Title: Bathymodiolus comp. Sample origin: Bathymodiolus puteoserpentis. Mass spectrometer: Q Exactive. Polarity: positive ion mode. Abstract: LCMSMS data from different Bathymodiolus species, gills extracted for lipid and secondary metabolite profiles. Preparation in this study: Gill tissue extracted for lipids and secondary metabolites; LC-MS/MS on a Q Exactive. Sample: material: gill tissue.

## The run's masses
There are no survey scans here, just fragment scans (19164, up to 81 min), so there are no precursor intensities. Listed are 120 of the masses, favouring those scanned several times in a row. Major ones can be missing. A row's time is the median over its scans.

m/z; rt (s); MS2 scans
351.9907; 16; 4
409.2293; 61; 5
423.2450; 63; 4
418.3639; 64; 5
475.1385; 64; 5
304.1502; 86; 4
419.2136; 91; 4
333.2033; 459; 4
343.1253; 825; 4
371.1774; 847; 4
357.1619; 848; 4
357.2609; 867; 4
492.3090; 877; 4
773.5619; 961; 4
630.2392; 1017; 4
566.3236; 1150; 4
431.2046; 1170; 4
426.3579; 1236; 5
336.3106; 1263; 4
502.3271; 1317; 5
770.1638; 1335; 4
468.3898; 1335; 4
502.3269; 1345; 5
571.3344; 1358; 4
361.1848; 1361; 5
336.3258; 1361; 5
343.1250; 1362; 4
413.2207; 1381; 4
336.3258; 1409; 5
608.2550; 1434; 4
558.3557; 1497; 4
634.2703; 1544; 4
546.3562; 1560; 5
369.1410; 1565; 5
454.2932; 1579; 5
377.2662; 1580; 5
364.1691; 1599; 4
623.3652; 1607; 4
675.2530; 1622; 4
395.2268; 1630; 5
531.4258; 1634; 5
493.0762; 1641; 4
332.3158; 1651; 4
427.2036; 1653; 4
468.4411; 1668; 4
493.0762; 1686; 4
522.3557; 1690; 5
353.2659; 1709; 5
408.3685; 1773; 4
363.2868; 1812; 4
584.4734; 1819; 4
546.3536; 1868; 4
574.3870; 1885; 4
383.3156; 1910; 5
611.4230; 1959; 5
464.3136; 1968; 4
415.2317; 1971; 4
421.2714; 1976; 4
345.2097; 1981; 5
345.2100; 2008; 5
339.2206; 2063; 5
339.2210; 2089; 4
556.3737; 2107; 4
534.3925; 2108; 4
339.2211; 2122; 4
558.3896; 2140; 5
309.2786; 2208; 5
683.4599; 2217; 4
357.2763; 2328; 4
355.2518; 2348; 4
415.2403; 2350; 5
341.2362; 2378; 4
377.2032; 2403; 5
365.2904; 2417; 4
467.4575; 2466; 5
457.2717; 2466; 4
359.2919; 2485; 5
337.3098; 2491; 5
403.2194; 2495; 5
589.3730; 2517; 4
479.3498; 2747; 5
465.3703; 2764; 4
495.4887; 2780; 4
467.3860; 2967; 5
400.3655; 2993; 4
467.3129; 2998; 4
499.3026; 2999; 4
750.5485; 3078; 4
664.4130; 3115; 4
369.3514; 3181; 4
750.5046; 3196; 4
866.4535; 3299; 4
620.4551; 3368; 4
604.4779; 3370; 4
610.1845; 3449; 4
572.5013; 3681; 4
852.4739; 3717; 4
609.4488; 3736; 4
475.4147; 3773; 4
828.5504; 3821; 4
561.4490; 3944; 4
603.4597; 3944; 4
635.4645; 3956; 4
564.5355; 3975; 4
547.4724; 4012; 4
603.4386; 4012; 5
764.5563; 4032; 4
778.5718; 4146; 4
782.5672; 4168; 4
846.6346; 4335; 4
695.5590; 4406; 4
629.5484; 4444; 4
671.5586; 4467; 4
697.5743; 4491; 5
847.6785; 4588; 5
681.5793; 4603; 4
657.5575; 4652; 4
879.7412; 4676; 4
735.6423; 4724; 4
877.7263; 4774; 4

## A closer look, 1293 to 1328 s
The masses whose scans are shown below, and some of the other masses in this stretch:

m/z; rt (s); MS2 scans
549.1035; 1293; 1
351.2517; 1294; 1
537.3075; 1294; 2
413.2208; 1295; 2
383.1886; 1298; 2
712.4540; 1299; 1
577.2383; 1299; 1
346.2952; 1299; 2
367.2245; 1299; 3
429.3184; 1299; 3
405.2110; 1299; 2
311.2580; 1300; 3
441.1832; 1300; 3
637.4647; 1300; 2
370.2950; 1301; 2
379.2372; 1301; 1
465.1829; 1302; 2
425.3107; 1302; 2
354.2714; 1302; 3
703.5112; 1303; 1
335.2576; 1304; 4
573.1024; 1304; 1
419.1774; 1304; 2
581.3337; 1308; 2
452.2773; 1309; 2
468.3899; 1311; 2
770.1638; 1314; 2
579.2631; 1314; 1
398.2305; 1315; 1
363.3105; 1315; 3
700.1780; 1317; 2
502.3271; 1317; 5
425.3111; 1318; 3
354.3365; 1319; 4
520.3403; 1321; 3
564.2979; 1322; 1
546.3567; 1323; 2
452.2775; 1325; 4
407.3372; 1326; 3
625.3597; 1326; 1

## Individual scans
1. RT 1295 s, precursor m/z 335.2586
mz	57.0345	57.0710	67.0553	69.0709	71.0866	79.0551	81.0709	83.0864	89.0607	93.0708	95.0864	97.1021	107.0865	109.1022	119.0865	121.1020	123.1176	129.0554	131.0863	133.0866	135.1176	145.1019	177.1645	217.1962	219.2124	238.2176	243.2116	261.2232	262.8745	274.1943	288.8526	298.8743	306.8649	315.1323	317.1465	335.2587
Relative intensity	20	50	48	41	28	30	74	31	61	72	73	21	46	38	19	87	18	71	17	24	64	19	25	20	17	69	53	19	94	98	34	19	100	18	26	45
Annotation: Composition C21H35O3+; not identified further. May be an in-source fragment.
Peak formulas, by exact mass:
57.0345 C3H5O+
57.0710 C4H9+
67.0553 C5H7+
69.0709 C5H9+
71.0866 C5H11+
79.0551 C6H7+
81.0709 C6H9+
83.0864 C6H11+
93.0708 C7H9+
95.0864 C7H11+
97.1021 C7H13+
107.0865 C8H11+
109.1022 C8H13+
119.0865 C9H11+
121.1020 C9H13+
123.1176 C9H15+
129.0554 C6H9O3+
131.0863 C10H11+
135.1176 C10H15+
145.1019 C11H13+
177.1645 C13H21+
217.1962 C16H25+
219.2124 C16H27+
243.2116 C18H27+ (C3H8O3 lost)
261.2232 C18H29O+ (C3H6O2 lost)
274.1943 C18H26O2+•
335.2587 C21H35O3+ precursor

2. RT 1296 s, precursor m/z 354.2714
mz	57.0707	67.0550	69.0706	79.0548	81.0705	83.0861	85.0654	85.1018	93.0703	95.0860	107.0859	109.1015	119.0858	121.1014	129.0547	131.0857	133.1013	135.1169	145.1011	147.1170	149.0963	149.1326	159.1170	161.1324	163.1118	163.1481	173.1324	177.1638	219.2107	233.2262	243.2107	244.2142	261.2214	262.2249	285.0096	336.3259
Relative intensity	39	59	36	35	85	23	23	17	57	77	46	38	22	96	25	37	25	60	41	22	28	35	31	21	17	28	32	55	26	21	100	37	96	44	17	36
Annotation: Low-mass fragments fit 149.1326 C11H17+, 149.0963 C10H13O+, 147.1170 C11H15+, 145.1011 C11H13+, 135.1169 C10H15+, 133.1013 C10H13+, 131.0857 C10H11+, 129.0547 C6H9O3+, 121.1014 C9H13+, 119.0858 C9H11+, 109.1015 C8H13+, 107.0859 C8H11+, 95.0860 C7H11+, 93.0703 C7H9+, 85.1018 C6H13+, 85.0654 C5H9O+, 83.0861 C6H11+, 81.0705 C6H9+, 79.0548 C6H7+, 69.0706 C5H9+, 67.0550 C5H7+. No confident formula. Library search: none.

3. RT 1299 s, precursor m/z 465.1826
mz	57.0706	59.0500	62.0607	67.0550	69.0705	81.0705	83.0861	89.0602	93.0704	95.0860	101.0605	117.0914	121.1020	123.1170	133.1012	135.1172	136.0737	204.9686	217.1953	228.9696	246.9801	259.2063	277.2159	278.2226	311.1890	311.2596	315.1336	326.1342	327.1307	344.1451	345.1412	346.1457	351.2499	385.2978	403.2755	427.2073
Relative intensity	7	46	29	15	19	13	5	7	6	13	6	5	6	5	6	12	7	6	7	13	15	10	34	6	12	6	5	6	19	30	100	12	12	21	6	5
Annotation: Tentative formulas, best first: C17H29N4O11+, score 0.58. If right, neutral C17H28N4O11, [M+H]+. If C17H29N4O11+: assigned ions: 344.1451 C14H22N3O7+, 135.1172 C10H15+, 133.1012 C10H13+, 123.1170 C9H15+, 121.1020 C9H13+, 117.0914 C6H13O2+, 101.0605 C5H9O2+, 95.0860 C7H11+, 93.0704 C7H9+, 89.0602 C4H9O2+, 83.0861 C6H11+, 81.0705 C6H9+, 69.0705 C5H9+, 67.0550 C5H7+, 62.0607 C2H8NO+, 59.0500 C3H7O+, 57.0706 C4H9+. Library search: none.

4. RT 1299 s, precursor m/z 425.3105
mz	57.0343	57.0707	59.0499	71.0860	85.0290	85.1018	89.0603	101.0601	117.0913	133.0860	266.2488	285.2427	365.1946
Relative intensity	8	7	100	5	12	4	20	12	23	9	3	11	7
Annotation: Level 3: C21H44O8 | [M+H]+ | PPG (7) or isomer | CC(O)COC(C)COC(C)COC(C)COC(C)COC(C)COC(C)CO. Compound class: Organooxygen compounds.
Peak formulas, by exact mass:
57.0343 C3H5O+
59.0499 C3H7O+
89.0603 C4H9O2+
117.0913 C6H13O2+

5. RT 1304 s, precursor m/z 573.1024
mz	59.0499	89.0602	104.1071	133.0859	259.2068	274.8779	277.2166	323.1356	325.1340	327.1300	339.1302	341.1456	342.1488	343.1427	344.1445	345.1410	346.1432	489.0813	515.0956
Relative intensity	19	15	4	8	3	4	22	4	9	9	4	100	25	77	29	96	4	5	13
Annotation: Low-mass fragments fit 89.0602 C4H9O2+, 59.0499 C3H7O+. No confident formula. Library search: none.

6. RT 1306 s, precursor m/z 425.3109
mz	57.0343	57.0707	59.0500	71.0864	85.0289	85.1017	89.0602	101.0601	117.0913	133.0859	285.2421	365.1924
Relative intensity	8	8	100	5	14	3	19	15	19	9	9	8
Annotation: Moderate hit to PPG (7), CC(O)COC(C)COC(C)COC(C)COC(C)COC(C)COC(C)CO; C21H44O8 as [M+H]+. The formula is firmer than the structure. Class: Organic oxygen compounds > Organooxygen compounds.
Peak formulas, by exact mass:
57.0343 C3H5O+
59.0500 C3H7O+
89.0602 C4H9O2+
117.0913 C6H13O2+

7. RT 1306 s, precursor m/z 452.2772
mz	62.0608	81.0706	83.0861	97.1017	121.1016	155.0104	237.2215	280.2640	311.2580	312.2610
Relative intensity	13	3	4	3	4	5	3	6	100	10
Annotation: Lipid: LPE 16:1 (C21H42NO7P, [M+H]+).
Peak formulas, by exact mass:
62.0608 C2H8NO+
155.0104 C3H8O5P+
280.2640 C18H34NO+
311.2580 C19H35O3+

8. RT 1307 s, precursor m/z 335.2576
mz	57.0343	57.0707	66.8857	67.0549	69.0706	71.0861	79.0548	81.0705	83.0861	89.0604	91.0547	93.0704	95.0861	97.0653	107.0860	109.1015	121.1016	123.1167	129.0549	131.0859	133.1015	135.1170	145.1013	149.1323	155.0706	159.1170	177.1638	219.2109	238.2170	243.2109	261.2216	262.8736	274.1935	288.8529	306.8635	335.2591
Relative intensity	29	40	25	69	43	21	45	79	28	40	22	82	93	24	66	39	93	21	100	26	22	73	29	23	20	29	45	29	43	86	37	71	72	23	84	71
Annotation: Composition C21H35O3+; not identified further.
Peak formulas, by exact mass:
57.0343 C3H5O+
57.0707 C4H9+
67.0549 C5H7+
69.0706 C5H9+
71.0861 C5H11+
79.0548 C6H7+
81.0705 C6H9+
83.0861 C6H11+
91.0547 C7H7+
93.0704 C7H9+
95.0861 C7H11+
97.0653 C6H9O+
107.0860 C8H11+
109.1015 C8H13+
121.1016 C9H13+
123.1167 C9H15+
129.0549 C6H9O3+
131.0859 C10H11+
133.1015 C10H13+
135.1170 C10H15+
145.1013 C11H13+
149.1323 C11H17+
155.0706 C8H11O3+
159.1170 C12H15+
177.1638 C13H21+
219.2109 C16H27+
243.2109 C18H27+ (C3H8O3 lost)
261.2216 C18H29O+ (C3H6O2 lost)
274.1935 C18H26O2+•
335.2591 C21H35O3+ precursor

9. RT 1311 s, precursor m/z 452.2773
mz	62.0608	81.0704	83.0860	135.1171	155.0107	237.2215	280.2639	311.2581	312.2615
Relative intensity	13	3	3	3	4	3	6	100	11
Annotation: lysophosphatidylethanolamine; LPE 16:1; C21H42NO7P; [M+H]+.
Peak formulas, by exact mass:
62.0608 C2H8NO+
155.0107 C3H8O5P+
280.2639 C18H34NO+
311.2581 C19H35O3+

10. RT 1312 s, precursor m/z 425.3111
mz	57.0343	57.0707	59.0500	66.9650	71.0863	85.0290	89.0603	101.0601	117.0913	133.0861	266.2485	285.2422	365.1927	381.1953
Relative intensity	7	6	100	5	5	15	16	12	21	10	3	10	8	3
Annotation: PPG (7), CC(O)COC(C)COC(C)COC(C)COC(C)COC(C)COC(C)CO or a close isomer (C21H44O8, [M+H]+). Likely class: Organooxygen compounds.
Peak formulas, by exact mass:
57.0343 C3H5O+
57.0707 C4H9+
59.0500 C3H7O+
71.0863 C5H11+
85.0290 C4H5O2+
89.0603 C4H9O2+
101.0601 C5H9O2+
117.0913 C6H13O2+
133.0861 C6H13O3+
Structure candidates for C21H44O8 [M+H]+, most likely first:
PPG (7), CC(O)COC(C)COC(C)COC(C)COC(C)COC(C)COC(C)CO, p=36%
CC(O)COCC(C)OCC(C)OCC(C)OCC(C)OCC(C)OCC(C)O, p=3%
something else, p=61%

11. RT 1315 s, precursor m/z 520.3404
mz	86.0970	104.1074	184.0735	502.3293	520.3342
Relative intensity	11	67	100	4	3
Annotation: Fragments are those of a lysophosphatidylcholine. Mass fits LPC 18:2, C26H50NO7P, as [M+H]+.
Peak formulas, by exact mass:
86.0970 C5H12N+
104.1074 C5H14NO+
184.0735 C5H15NO4P+
502.3293 C26H49NO6P+ (H2O lost)

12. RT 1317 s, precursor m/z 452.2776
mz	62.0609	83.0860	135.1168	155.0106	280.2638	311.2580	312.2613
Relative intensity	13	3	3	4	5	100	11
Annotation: lysophosphatidylethanolamine; LPE 16:1; C21H42NO7P; [M+H]+.
Peak formulas, by exact mass:
62.0609 C2H8NO+
280.2638 C18H34NO+
311.2580 C19H35O3+

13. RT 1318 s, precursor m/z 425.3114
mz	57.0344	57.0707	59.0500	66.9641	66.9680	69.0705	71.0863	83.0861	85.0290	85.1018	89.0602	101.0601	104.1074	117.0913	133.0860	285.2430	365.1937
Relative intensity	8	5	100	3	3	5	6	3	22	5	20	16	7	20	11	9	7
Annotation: PPG (7), CC(O)COC(C)COC(C)COC(C)COC(C)COC(C)COC(C)CO or a close isomer (C21H44O8, [M+H]+). Likely class: Organooxygen compounds.
Peak formulas, by exact mass:
57.0344 C3H5O+
57.0707 C4H9+
59.0500 C3H7O+
69.0705 C5H9+
71.0863 C5H11+
85.0290 C4H5O2+
85.1018 C6H13+
89.0602 C4H9O2+
101.0601 C5H9O2+
117.0913 C6H13O2+
133.0860 C6H13O3+
Structure candidates for C21H44O8 [M+H]+, most likely first:
PPG (7), CC(O)COC(C)COC(C)COC(C)COC(C)COC(C)COC(C)CO, p=35%
CC(O)COCC(C)OCC(C)OCC(C)OCC(C)OCC(C)OCC(C)O, p=3%
something else, p=62%

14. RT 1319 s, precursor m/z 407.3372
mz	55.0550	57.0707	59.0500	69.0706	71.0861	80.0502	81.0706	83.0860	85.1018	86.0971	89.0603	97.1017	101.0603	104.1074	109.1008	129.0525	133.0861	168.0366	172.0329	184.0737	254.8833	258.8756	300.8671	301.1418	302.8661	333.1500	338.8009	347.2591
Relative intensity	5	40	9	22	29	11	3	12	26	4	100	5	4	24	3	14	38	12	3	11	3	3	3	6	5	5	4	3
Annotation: Likely formula C22H46O6 ([M+H]+, ion C22H47O6+). Likely class: Organooxygen compounds.
Peak formulas, by exact mass:
55.0550 C4H7+
57.0707 C4H9+
59.0500 C3H7O+
69.0706 C5H9+
71.0861 C5H11+
83.0860 C6H11+
85.1018 C6H13+
97.1017 C7H13+

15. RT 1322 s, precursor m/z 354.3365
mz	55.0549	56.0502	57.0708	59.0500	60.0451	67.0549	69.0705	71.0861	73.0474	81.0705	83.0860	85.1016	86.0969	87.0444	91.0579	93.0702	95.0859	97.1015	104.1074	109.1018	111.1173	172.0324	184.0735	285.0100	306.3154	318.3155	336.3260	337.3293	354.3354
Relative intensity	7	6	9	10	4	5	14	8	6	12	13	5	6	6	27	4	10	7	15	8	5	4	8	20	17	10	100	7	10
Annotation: Likely formula C22H43NO2 ([M+H]+, ion C22H44NO2+).
Peak formulas, by exact mass:
55.0549 C4H7+
56.0502 C3H6N+
57.0708 C4H9+
59.0500 C3H7O+
60.0451 C2H6NO+
67.0549 C5H7+
69.0705 C5H9+
71.0861 C5H11+
81.0705 C6H9+
83.0860 C6H11+
85.1016 C6H13+
86.0969 C5H12N+
87.0444 C4H7O2+
93.0702 C7H9+
95.0859 C7H11+
97.1015 C7H13+
104.1074 C5H14NO+
109.1018 C8H13+
111.1173 C8H15+
318.3155 C22H40N+ (2 H2O lost)
336.3260 C22H42NO+ (H2O lost)
354.3354 C22H44NO2+ precursor

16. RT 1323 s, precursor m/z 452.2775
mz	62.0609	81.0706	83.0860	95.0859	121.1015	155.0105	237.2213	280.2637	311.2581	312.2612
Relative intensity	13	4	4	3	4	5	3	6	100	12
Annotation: [M+H]+ of LPE 16:1, C21H42NO7P (rule-based lipid annotation). Double-bond position and branching are not determined.
Peak formulas, by exact mass:
62.0609 C2H8NO+
155.0105 C3H8O5P+
280.2637 C18H34NO+
311.2581 C19H35O3+

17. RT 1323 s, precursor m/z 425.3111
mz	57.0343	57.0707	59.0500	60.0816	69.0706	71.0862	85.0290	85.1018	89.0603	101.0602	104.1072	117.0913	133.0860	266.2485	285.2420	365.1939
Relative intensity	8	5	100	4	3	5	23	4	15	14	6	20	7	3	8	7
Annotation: PPG (7), CC(O)COC(C)COC(C)COC(C)COC(C)COC(C)COC(C)CO or a close isomer (C21H44O8, [M+H]+). Likely class: Organooxygen compounds.
Peak formulas, by exact mass:
57.0343 C3H5O+
57.0707 C4H9+
59.0500 C3H7O+
71.0862 C5H11+
85.0290 C4H5O2+
89.0603 C4H9O2+
101.0602 C5H9O2+
117.0913 C6H13O2+
133.0860 C6H13O3+
Structure candidates for C21H44O8 [M+H]+, most likely first:
PPG (7), CC(O)COC(C)COC(C)COC(C)COC(C)COC(C)COC(C)CO, p=36%
CC(O)COCC(C)OCC(C)OCC(C)OCC(C)OCC(C)OCC(C)O, p=3%
something else, p=61%

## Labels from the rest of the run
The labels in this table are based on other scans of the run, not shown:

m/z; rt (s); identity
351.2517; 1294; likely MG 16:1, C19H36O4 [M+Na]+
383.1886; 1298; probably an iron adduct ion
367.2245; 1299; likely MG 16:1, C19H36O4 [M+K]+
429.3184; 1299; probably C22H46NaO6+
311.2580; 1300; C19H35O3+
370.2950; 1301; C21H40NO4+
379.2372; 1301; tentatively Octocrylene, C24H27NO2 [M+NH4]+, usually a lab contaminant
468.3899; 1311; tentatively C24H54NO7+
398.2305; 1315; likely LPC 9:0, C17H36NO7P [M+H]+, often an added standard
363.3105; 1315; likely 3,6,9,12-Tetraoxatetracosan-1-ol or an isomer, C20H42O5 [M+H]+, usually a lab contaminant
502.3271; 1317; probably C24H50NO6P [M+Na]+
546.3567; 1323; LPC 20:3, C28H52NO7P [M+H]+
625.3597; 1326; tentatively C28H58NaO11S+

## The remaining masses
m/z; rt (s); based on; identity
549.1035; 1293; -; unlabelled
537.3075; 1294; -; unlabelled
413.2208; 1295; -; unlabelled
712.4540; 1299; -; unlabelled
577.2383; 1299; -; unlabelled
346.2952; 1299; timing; probably [M+NH4]+ of the molecule that gives 367.2245 (likely MG 16:1)
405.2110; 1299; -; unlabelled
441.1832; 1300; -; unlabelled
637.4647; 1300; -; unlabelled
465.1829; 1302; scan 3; unlabelled
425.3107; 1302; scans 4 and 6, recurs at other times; tentatively PPG (7) or an isomer, C21H44O8 [M+H]+, usually a lab contaminant (perhaps background, or a peak's tail)
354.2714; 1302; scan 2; unlabelled
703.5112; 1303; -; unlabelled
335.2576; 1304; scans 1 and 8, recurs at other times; probably C21H35O3+ (perhaps background, or a peak's tail)
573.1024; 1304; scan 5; unlabelled
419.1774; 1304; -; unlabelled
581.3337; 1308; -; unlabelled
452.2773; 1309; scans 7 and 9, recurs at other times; LPE 16:1, C21H42NO7P [M+H]+ (perhaps background, or a peak's tail)
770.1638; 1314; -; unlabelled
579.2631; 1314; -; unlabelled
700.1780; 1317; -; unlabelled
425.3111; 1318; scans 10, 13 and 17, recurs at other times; PPG (7) or an isomer, C21H44O8 [M+H]+, usually a lab contaminant (perhaps background, or a peak's tail)
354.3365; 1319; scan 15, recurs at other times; probably C22H43NO2 [M+H]+ (perhaps background, or a peak's tail)
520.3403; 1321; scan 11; LPC 18:2, C26H50NO7P [M+H]+
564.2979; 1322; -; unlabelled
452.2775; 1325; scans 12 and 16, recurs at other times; LPE 16:1, C21H42NO7P [M+H]+ (perhaps background, or a peak's tail)
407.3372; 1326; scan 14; probably C22H46O6 [M+H]+

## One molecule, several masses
- At 1299 s, 2 masses probably come from one molecule, likely MG 16:1 (C19H36O4): 367.2245 [M+K]+ and 346.2952 [M+NH4]+.